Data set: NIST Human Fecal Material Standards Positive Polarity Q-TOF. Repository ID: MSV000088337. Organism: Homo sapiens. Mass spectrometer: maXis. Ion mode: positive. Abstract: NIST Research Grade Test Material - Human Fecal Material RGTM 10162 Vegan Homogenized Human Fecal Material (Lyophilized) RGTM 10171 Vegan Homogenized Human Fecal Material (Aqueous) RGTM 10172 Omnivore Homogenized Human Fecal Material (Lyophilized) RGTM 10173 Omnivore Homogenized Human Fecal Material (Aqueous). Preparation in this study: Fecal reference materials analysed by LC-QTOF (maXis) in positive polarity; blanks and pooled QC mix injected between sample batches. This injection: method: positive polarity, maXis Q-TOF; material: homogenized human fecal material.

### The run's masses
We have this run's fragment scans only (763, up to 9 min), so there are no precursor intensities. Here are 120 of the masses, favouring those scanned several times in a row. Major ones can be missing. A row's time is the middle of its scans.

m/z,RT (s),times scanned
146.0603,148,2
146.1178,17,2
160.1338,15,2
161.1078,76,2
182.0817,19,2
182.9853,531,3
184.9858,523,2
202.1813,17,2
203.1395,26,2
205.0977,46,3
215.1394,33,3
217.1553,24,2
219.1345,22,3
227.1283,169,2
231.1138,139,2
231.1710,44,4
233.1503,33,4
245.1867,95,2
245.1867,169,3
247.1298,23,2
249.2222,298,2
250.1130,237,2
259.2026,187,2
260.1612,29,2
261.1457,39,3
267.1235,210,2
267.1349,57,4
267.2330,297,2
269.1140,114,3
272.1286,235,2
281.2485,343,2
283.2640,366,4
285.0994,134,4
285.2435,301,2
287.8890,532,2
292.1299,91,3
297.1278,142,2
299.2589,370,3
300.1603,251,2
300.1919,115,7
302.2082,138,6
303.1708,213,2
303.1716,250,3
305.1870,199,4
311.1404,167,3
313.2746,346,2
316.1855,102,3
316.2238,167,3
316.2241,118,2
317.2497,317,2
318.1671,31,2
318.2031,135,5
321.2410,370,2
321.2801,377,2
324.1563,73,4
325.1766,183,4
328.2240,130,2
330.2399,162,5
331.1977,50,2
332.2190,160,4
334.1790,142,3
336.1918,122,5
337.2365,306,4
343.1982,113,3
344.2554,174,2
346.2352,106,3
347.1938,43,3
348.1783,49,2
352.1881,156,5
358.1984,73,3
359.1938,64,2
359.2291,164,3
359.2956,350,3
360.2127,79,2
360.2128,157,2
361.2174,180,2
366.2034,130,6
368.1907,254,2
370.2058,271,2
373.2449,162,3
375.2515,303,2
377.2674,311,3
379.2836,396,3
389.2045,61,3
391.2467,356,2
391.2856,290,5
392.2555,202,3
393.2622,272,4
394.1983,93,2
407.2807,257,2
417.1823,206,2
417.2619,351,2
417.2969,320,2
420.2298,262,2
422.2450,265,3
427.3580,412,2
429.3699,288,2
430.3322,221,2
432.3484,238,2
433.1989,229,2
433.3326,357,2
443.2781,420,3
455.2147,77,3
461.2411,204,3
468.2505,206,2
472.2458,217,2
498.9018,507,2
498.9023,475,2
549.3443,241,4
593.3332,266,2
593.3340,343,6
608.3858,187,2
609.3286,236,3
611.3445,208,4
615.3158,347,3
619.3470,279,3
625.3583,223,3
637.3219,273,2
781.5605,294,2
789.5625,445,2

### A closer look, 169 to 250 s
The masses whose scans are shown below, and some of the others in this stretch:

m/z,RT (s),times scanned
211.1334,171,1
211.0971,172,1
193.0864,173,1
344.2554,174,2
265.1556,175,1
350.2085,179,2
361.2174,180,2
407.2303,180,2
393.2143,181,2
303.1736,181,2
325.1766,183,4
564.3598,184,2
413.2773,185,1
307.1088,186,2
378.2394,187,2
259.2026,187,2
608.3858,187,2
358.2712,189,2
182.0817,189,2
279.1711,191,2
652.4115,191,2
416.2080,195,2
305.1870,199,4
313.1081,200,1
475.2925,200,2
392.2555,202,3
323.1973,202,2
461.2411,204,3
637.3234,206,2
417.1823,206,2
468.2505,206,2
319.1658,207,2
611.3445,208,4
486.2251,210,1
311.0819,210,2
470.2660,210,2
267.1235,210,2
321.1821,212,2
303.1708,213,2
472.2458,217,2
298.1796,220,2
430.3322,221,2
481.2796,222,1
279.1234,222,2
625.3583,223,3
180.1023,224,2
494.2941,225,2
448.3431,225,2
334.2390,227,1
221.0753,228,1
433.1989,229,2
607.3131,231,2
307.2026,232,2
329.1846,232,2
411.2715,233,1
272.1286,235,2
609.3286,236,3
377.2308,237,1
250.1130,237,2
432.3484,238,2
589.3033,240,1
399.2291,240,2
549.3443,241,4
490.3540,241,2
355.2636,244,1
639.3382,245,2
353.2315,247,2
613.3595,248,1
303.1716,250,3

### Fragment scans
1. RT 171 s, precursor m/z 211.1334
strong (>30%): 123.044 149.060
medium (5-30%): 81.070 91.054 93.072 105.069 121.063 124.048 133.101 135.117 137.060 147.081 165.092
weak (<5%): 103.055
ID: C12H19O3+; most likely C12H18O3 as [M+H]+. No structure assigned. Confidence 0.91.
Fragment ions:
  81.070 C6H9+ (loss of C6H10O3)
  91.054 C7H7+ (loss of C5H12O3)
  103.055 C8H7+
  105.069 C8H9+ (loss of C4H10O3)
  123.044 C7H7O2+ (loss of C5H12O)
  133.101 C10H13+ (loss of C2H6O3)
  135.117 C10H15+ (loss of C2H4O3)
  137.060 C8H9O2+ (loss of C4H10O)
  147.081 C10H11O+
  149.060 C9H9O2+
  165.092 C10H13O2+ (loss of C2H6O)

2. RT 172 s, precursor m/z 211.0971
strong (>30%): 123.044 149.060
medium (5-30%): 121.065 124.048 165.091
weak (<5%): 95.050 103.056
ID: [M+H]+ of C11H14O4; best candidate, uncertain: O=C(O)CCCCc1cc(O)cc(O)c1. Confidence 0.59.
Fragment ions:
  121.065 C8H9O+ (loss of C3H6O3)
  123.044 C7H7O2+ (loss of C4H8O2)
  149.060 C9H9O2+ (loss of C2H6O2)
  165.091 C10H13O2+ (loss of CH2O2)
Chance of each structure for C11H14O4 [M+H]+:
  O=C(O)CCCCc1cc(O)cc(O)c1 (0.59)
  5-34DiHydroxyPhenylValeric acid, O=C(O)CCCCc1ccc(O)c(O)c1 (0.06)
  something else (0.35)

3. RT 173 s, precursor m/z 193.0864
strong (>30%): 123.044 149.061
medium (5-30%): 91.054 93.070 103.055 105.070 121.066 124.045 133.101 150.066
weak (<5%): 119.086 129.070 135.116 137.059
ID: Appears at about the same time as scan 2, and together they fit one molecule, C11H14O4, as [M+H]+ there and [M+H-H2O]+ here. The ion is then C11H13O3+.
Fragment ions:
  91.054 C7H7+ (loss of C4H6O3)
  93.070 C7H9+ (loss of C4H4O3)
  103.055 C8H7+ (loss of C3H6O3)
  105.070 C8H9+ (loss of C3H4O3)
  119.086 C9H11+ (loss of C2H2O3)
  123.044 C7H7O2+ (loss of C4H6O)
  129.070 C10H9+ (loss of CH2O2 + H2O)
  137.059 C8H9O2+ (loss of C3H4O)

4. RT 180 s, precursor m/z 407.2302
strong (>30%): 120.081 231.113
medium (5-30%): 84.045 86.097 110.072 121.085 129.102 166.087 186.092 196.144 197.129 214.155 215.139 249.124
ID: [M+H]+ of C20H30N4O5; a weak lead is Gln-Leu-Phe, CC(C)CC(NC(=O)C(N)CCC(N)=O)C(=O)NC(Cc1ccccc1)C(=O)O or something close to it. Confidence 0.52.
Fragment ions:
  84.045 C4H6NO+
  86.097 C5H12N+
  110.072 C5H8N3+
  129.102 C6H13N2O+
  166.087 C9H12NO2+
  186.092 C12H12NO+
  196.144 C10H18N3O+
  197.129 C10H17N2O2+
  214.155 C10H20N3O2+ (loss of C10H11NO3)
  215.139 C10H19N2O3+ (loss of C10H12N2O2)
  231.113 C13H15N2O2+ (loss of C7H16N2O3)
  249.124 C13H17N2O3+ (loss of C7H14N2O2)

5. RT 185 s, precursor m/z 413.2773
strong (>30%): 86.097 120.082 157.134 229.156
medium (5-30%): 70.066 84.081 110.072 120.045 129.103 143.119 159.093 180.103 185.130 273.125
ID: C20H37N4O5+; most likely C20H36N4O5 as [M+H]+. No structure assigned. Confidence 0.95.
Fragment ions:
  84.081 C5H10N+
  86.097 C5H12N+
  110.072 C5H8N3+
  120.045 C7H6NO+
  129.103 C6H13N2O+
  157.134 C8H17N2O+
  159.093 C10H11N2+
  180.103 C10H14NO2+
  229.156 C11H21N2O3+ (loss of C9H16N2O2)

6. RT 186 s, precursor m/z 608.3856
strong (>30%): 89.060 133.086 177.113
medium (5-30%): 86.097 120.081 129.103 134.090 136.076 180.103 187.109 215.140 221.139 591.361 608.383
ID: The ion is C26H58NO14+. Confidence 0.97.
Fragment ions:
  89.060 C4H9O2+
  133.086 C6H13O3+
  177.113 C8H17O4+
  180.103 C10H14NO2+
  221.139 C10H21O5+
  591.361 C26H55O14+ (loss of NH3)
  608.383 C26H58NO14+ precursor

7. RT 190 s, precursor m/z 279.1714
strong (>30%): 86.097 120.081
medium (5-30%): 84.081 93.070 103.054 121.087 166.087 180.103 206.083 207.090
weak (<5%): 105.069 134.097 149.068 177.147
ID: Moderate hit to H-Leu-Phe-OH, CC(C)CC(N)C(=O)NC(Cc1ccccc1)C(=O)O; C15H22N2O3 as [M+H]+. The formula is firmer than the structure.
Fragment ions:
  84.081 C5H10N+ (loss of C10H13NO3)
  86.097 C5H12N+ (loss of C10H11NO3)
  103.054 C8H7+ (loss of C7H16N2O3)
  166.087 C9H12NO2+ (loss of C6H11NO)

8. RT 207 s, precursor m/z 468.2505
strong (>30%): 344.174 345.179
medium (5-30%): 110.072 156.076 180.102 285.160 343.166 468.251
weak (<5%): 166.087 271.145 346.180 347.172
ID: The ion is C26H34N3O5+. May be an in-source fragment. Confidence 0.90.
Fragment ions:
  110.072 C5H8N3+
  156.076 C6H10N3O2+
  180.102 C10H14NO2+
  285.160 C17H21N2O2+ (loss of C9H13NO3)
  343.166 C19H23N2O4+ (loss of C7H11NO)
  344.174 C19H24N2O4+•
  468.251 C26H34N3O5+ precursor

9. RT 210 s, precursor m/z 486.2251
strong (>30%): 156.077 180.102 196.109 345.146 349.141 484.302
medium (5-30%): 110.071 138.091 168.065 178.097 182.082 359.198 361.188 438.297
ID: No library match. No formula scored well. Small ions: 156.077 C6H10N3O2+, 110.071 C5H8N3+. Possible markers: 110.071 (histidine immonium).

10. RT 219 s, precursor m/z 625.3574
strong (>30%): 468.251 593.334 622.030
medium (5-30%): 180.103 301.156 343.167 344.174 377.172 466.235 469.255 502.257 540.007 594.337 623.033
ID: C34H49N4O7+; most likely C34H48N4O7 as [M+H]+. No structure assigned.

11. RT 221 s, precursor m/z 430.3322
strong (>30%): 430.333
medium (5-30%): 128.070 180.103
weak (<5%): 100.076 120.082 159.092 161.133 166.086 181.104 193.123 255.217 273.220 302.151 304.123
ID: Ion formula probably C27H44NO3+. Confidence 0.85.
Fragment ions:
  100.076 C5H10NO+
  128.070 C6H10NO2+
  161.133 C12H17+
  166.086 C9H12NO2+
  180.103 C10H14NO2+
  193.123 C12H17O2+
  430.333 C27H44NO3+ precursor

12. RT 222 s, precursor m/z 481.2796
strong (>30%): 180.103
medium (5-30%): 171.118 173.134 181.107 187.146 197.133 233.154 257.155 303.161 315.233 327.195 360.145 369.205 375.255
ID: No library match. No formula scored well. Small ions: 171.118 C13H15+.

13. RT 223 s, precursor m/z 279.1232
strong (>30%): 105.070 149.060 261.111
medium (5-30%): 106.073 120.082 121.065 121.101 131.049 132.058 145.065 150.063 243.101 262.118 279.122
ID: C15H19O5+; most likely C15H18O5 as [M+H]+. No structure assigned. Confidence 0.84.
Fragment ions:
  105.070 C8H9+ (loss of C7H10O5)
  121.065 C8H9O+ (loss of C7H10O4)
  121.101 C9H13+ (loss of C6H6O5)
  131.049 C9H7O+ (loss of C6H12O4)
  132.058 C9H8O+•
  145.065 C10H9O+ (loss of C5H10O4)
  149.060 C9H9O2+ (loss of C6H10O3)
  279.122 C15H19O5+ precursor
Chance of each structure for C15H18O5 [M+H]+:
  CC(CC(=O)CC(C)c1ccc(C(=O)O)cc1)C(=O)O (in silico) (0.15)
  something else (0.85)

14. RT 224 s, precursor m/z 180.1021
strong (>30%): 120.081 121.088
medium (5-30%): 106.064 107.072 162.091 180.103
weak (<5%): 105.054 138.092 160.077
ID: Ion formula probably C10H14NO2+. A better scan would help confirm this. Confidence 0.85.
Fragment ions:
  162.091 C10H12NO+ (loss of H2O)
  180.103 C10H14NO2+ precursor

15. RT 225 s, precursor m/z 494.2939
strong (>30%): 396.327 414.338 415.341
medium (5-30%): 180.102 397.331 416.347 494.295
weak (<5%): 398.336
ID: C27H44NO5S+; most likely C27H43NO5S as [M+H]+. No structure assigned. Confidence 0.81.
Fragment ions:
  180.102 C10H14NO2+
  396.327 C27H42NO+ (loss of H2O4S)
  414.338 C27H44NO2+ (loss of SO3)
  494.295 C27H44NO5S+ precursor

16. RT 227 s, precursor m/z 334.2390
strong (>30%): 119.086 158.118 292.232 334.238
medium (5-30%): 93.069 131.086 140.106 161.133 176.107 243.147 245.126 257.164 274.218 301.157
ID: Ion formula probably C20H32NO3+. A better scan would help confirm this. Confidence 0.83.
Fragment ions:
  93.069 C7H9+
  119.086 C9H11+
  131.086 C10H11+
  140.106 C8H14NO+ (loss of C12H18O2)
  158.118 C8H16NO2+ (loss of C12H16O)
  161.133 C12H17+ (loss of C8H15NO3)
  176.107 C11H14NO+ (loss of C9H18O2)
  334.238 C20H32NO3+ precursor

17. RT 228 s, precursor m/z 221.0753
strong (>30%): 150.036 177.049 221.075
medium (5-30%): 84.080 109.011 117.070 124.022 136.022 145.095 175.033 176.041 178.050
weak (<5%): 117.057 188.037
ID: 2-(4-Morpholinyl)benzothiazole, C11H12N2OS, [M+H]+, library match (level 2). SMILES c1ccc2sc(N3CCOCC3)nc2c1.
Fragment ions:
  109.011 C6H5S+ (loss of C5H8N2O)
  124.022 C6H6NS+ (loss of C5H7NO)
  136.022 C7H6NS+ (loss of C4H7NO)
  175.033 C9H7N2S+ (loss of C2H6O)
  177.049 C9H9N2S+ (loss of C2H4O)
  221.075 C11H13N2OS+ precursor

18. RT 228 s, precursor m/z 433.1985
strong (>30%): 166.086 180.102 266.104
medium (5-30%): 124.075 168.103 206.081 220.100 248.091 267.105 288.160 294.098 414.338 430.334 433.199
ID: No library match. Tentative formulas, best first: C22H29N2O7+, score 0.76. Top candidate: [M+H]+ of C22H28N2O7. If C22H29N2O7+: assigned product ions: 294.098 C14H16NO6+, 288.160 C17H22NO3+, 248.091 C13H14NO4+, 206.081 C11H12NO3+, 180.102 C10H14NO2+, 166.086 C9H12NO2+, 124.075 C7H10NO+.

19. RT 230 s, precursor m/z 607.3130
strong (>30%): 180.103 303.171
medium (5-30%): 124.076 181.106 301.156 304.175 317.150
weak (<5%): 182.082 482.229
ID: C33H43N4O7+; most likely C33H42N4O7 as [M+H]+. No structure assigned. Confidence 0.89. Class: Tetrapyrroles and derivatives.
Fragment ions:
  124.076 C7H10NO+
  180.103 C10H14NO2+
  182.082 C9H12NO3+
  301.156 C17H21N2O3+
  303.171 C17H23N2O3+
  317.150 C17H21N2O4+
  482.229 C26H32N3O6+ (loss of C7H11NO)

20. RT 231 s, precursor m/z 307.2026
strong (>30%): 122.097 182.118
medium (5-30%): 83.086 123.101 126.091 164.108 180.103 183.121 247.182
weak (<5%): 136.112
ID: Ion formula probably C17H27N2O3+. Confidence 0.51.
Fragment ions:
  83.086 C6H11+
  122.097 C8H12N+ (loss of C9H15NO3)
  126.091 C7H12NO+ (loss of C10H15NO2)
  136.112 C9H14N+ (loss of C8H13NO3)
  164.108 C10H14NO+ (loss of C7H13NO2)
  180.103 C10H14NO2+ (loss of C7H13NO)
  182.118 C10H16NO2+ (loss of C7H11NO)
  247.182 C15H23N2O+ (loss of C2H4O2)

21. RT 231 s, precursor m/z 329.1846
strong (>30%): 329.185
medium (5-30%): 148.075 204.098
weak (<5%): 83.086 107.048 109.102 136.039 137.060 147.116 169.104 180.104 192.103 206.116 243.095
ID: Ion formula probably C17H26N2NaO3+. A better scan would help confirm this.

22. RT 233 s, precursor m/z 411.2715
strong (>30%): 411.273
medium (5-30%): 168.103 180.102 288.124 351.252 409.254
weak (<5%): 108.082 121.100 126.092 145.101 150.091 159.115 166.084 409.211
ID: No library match. No formula scored well. Small ions: 145.101 C11H13+, 126.092 C7H12NO+.

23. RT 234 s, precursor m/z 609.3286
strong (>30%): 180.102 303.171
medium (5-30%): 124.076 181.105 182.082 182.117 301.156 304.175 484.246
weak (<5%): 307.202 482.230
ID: C33H45N4O7+; most likely C33H44N4O7 as [M+H]+. No structure assigned. Confidence 0.86.
Fragment ions:
  124.076 C7H10NO+
  180.102 C10H14NO2+
  182.082 C9H12NO3+
  182.117 C10H16NO2+
  301.156 C17H21N2O3+
  303.171 C17H23N2O3+
  307.202 C17H27N2O3+
  484.246 C26H34N3O6+ (loss of C7H11NO)

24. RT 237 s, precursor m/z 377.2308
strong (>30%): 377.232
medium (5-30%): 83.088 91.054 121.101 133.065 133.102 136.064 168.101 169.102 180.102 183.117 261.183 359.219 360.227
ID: Ion formula probably C20H34NaO5+.

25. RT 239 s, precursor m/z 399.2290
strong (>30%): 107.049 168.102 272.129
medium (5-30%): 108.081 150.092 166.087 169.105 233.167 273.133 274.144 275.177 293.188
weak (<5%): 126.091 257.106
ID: C23H31N2O4+; most likely C23H30N2O4 as [M+H]+. No structure assigned. A better scan would help confirm this. Confidence 0.79.
Fragment ions:
  107.049 C7H7O+
  108.081 C7H10N+
  126.091 C7H12NO+
  150.092 C9H12NO+
  166.087 C9H12NO2+
  168.102 C9H14NO2+
  272.129 C16H18NO3+ (loss of C7H13NO)
  274.144 C16H20NO3+ (loss of C7H11NO)
  275.177 C16H23N2O2+ (loss of C7H8O2)
  293.188 C16H25N2O3+ (loss of C7H6O)

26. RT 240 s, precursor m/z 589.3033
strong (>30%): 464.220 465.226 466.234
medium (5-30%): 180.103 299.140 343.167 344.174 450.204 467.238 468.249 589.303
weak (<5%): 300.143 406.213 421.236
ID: C33H41N4O6+; most likely C33H40N4O6 as [M+H]+. No structure assigned. Confidence 0.97. Class: Tetrapyrroles and derivatives.
Fragment ions:
  180.103 C10H14NO2+
  299.140 C17H19N2O3+
  406.213 C24H28N3O3+ (loss of C9H13NO3)
  450.204 C25H28N3O5+ (loss of C8H13NO)
  466.234 C26H32N3O5+ (loss of C7H9NO)
  468.249 C26H34N3O5+ (loss of C7H7NO)
  589.303 C33H41N4O6+ precursor

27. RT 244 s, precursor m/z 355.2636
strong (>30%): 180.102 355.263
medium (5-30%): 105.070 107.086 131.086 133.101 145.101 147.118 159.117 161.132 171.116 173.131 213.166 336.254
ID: The ion is C24H35O2+. A better scan would help confirm this.

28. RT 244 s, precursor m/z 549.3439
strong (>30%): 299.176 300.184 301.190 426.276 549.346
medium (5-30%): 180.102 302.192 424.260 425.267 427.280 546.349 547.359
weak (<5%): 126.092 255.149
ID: C32H45N4O4+; most likely C32H44N4O4 as [M+H]+. No structure assigned. A better scan would help confirm this. Confidence 0.83.
Fragment ions:
  180.102 C10H14NO2+
  299.176 C18H23N2O2+
  300.184 C18H24N2O2+•
  301.190 C18H25N2O2+
  424.260 C25H34N3O3+ (loss of C7H11NO)
  425.267 C25H35N3O3+•
  426.276 C25H36N3O3+ (loss of C7H9NO)
  549.346 C32H45N4O4+ precursor

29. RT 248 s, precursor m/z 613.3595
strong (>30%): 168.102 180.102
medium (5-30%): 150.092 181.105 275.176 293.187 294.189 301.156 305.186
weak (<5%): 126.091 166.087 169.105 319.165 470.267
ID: C33H49N4O7+; most likely C33H48N4O7 as [M+H]+. No structure assigned. Confidence 0.89. Class: Tetrapyrroles and derivatives.
Fragment ions:
  150.092 C9H12NO+
  168.102 C9H14NO2+
  180.102 C10H14NO2+
  275.176 C16H23N2O2+
  293.187 C16H25N2O3+
  301.156 C17H21N2O3+
  305.186 C17H25N2O3+
  319.165 C17H23N2O4+
  470.267 C26H36N3O5+ (loss of C7H13NO2)

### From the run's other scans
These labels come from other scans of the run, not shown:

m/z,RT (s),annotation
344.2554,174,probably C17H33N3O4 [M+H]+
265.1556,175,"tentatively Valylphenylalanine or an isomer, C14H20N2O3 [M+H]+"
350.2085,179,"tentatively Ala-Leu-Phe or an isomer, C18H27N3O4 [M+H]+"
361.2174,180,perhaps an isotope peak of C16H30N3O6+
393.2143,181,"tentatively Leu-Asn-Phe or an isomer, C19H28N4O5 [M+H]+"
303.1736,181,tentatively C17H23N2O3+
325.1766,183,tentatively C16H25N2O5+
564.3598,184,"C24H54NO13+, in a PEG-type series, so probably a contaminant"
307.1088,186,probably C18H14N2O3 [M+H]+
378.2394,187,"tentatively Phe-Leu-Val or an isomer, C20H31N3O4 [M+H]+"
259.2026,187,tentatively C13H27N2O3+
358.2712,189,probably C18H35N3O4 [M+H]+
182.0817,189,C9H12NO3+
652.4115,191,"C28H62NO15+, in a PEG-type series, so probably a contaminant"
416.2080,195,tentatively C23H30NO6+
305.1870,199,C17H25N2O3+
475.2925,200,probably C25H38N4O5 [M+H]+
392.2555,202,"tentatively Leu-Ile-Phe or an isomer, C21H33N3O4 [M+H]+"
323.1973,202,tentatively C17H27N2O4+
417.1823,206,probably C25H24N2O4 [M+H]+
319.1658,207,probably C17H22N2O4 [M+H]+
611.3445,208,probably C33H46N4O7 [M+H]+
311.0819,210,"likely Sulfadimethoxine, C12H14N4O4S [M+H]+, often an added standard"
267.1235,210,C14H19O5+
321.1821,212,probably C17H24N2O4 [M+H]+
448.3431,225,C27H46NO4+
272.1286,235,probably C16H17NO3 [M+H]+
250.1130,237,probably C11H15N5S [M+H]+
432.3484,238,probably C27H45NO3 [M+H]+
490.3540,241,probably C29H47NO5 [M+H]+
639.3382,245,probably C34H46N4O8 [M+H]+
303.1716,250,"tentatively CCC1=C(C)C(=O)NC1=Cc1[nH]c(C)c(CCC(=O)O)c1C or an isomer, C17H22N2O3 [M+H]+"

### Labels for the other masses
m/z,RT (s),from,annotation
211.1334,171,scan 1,probably C12H18O3 [M+H]+
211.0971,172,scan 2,"tentatively O=C(O)CCCCc1cc(O)cc(O)c1, C11H14O4 [M+H]+"
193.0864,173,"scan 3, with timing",probably [M+H-H2O]+ of the molecule that gives 211.0971 (tentatively O=C(O)CCCCc1cc(O)cc(O)c1)
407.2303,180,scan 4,"tentatively Gln-Leu-Phe or an isomer, C20H30N4O5 [M+H]+"
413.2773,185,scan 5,probably C20H36N4O5 [M+H]+
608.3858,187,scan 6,"C26H58NO14+, in a PEG-type series, so probably a contaminant"
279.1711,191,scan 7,"tentatively H-Leu-Phe-OH or an isomer, C15H22N2O3 [M+H]+"
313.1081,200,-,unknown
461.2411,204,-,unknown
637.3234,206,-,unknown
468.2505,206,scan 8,probably C26H34N3O5+
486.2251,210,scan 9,unknown
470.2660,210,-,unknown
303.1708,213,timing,probably [M+H-H2O]+ of the molecule that gives 321.1821 (C17H24N2O4)
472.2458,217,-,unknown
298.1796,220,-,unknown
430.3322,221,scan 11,tentatively C27H44NO3+
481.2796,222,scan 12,unknown
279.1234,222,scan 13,probably C15H18O5 [M+H]+
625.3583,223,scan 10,probably C34H48N4O7 [M+H]+
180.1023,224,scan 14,tentatively C10H14NO2+
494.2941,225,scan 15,probably C27H43NO5S [M+H]+
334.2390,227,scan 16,tentatively C20H32NO3+
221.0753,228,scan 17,"putatively 2-(4-Morpholinyl)benzothiazole, C11H12N2OS [M+H]+, usually a lab contaminant"
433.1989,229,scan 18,unknown
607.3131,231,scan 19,probably C33H42N4O7 [M+H]+
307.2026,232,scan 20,tentatively C17H27N2O3+
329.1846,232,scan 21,tentatively C17H26N2NaO3+
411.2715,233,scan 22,unknown
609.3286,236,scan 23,probably C33H44N4O7 [M+H]+
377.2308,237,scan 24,tentatively C20H34NaO5+
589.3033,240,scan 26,probably C33H40N4O6 [M+H]+
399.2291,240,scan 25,probably C23H30N2O4 [M+H]+
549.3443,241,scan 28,probably C32H44N4O4 [M+H]+
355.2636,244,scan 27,probably C24H35O2+
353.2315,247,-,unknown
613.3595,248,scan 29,probably C33H48N4O7 [M+H]+

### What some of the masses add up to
- At 172 s, 2 masses probably come from one molecule, tentatively O=C(O)CCCCc1cc(O)cc(O)c1 (C11H14O4): 211.0971 [M+H]+ and 193.0864 [M+H-H2O]+.
- At 212 s, 2 masses probably come from one molecule, C17H24N2O4: 321.1821 [M+H]+ and 303.1708 [M+H-H2O]+.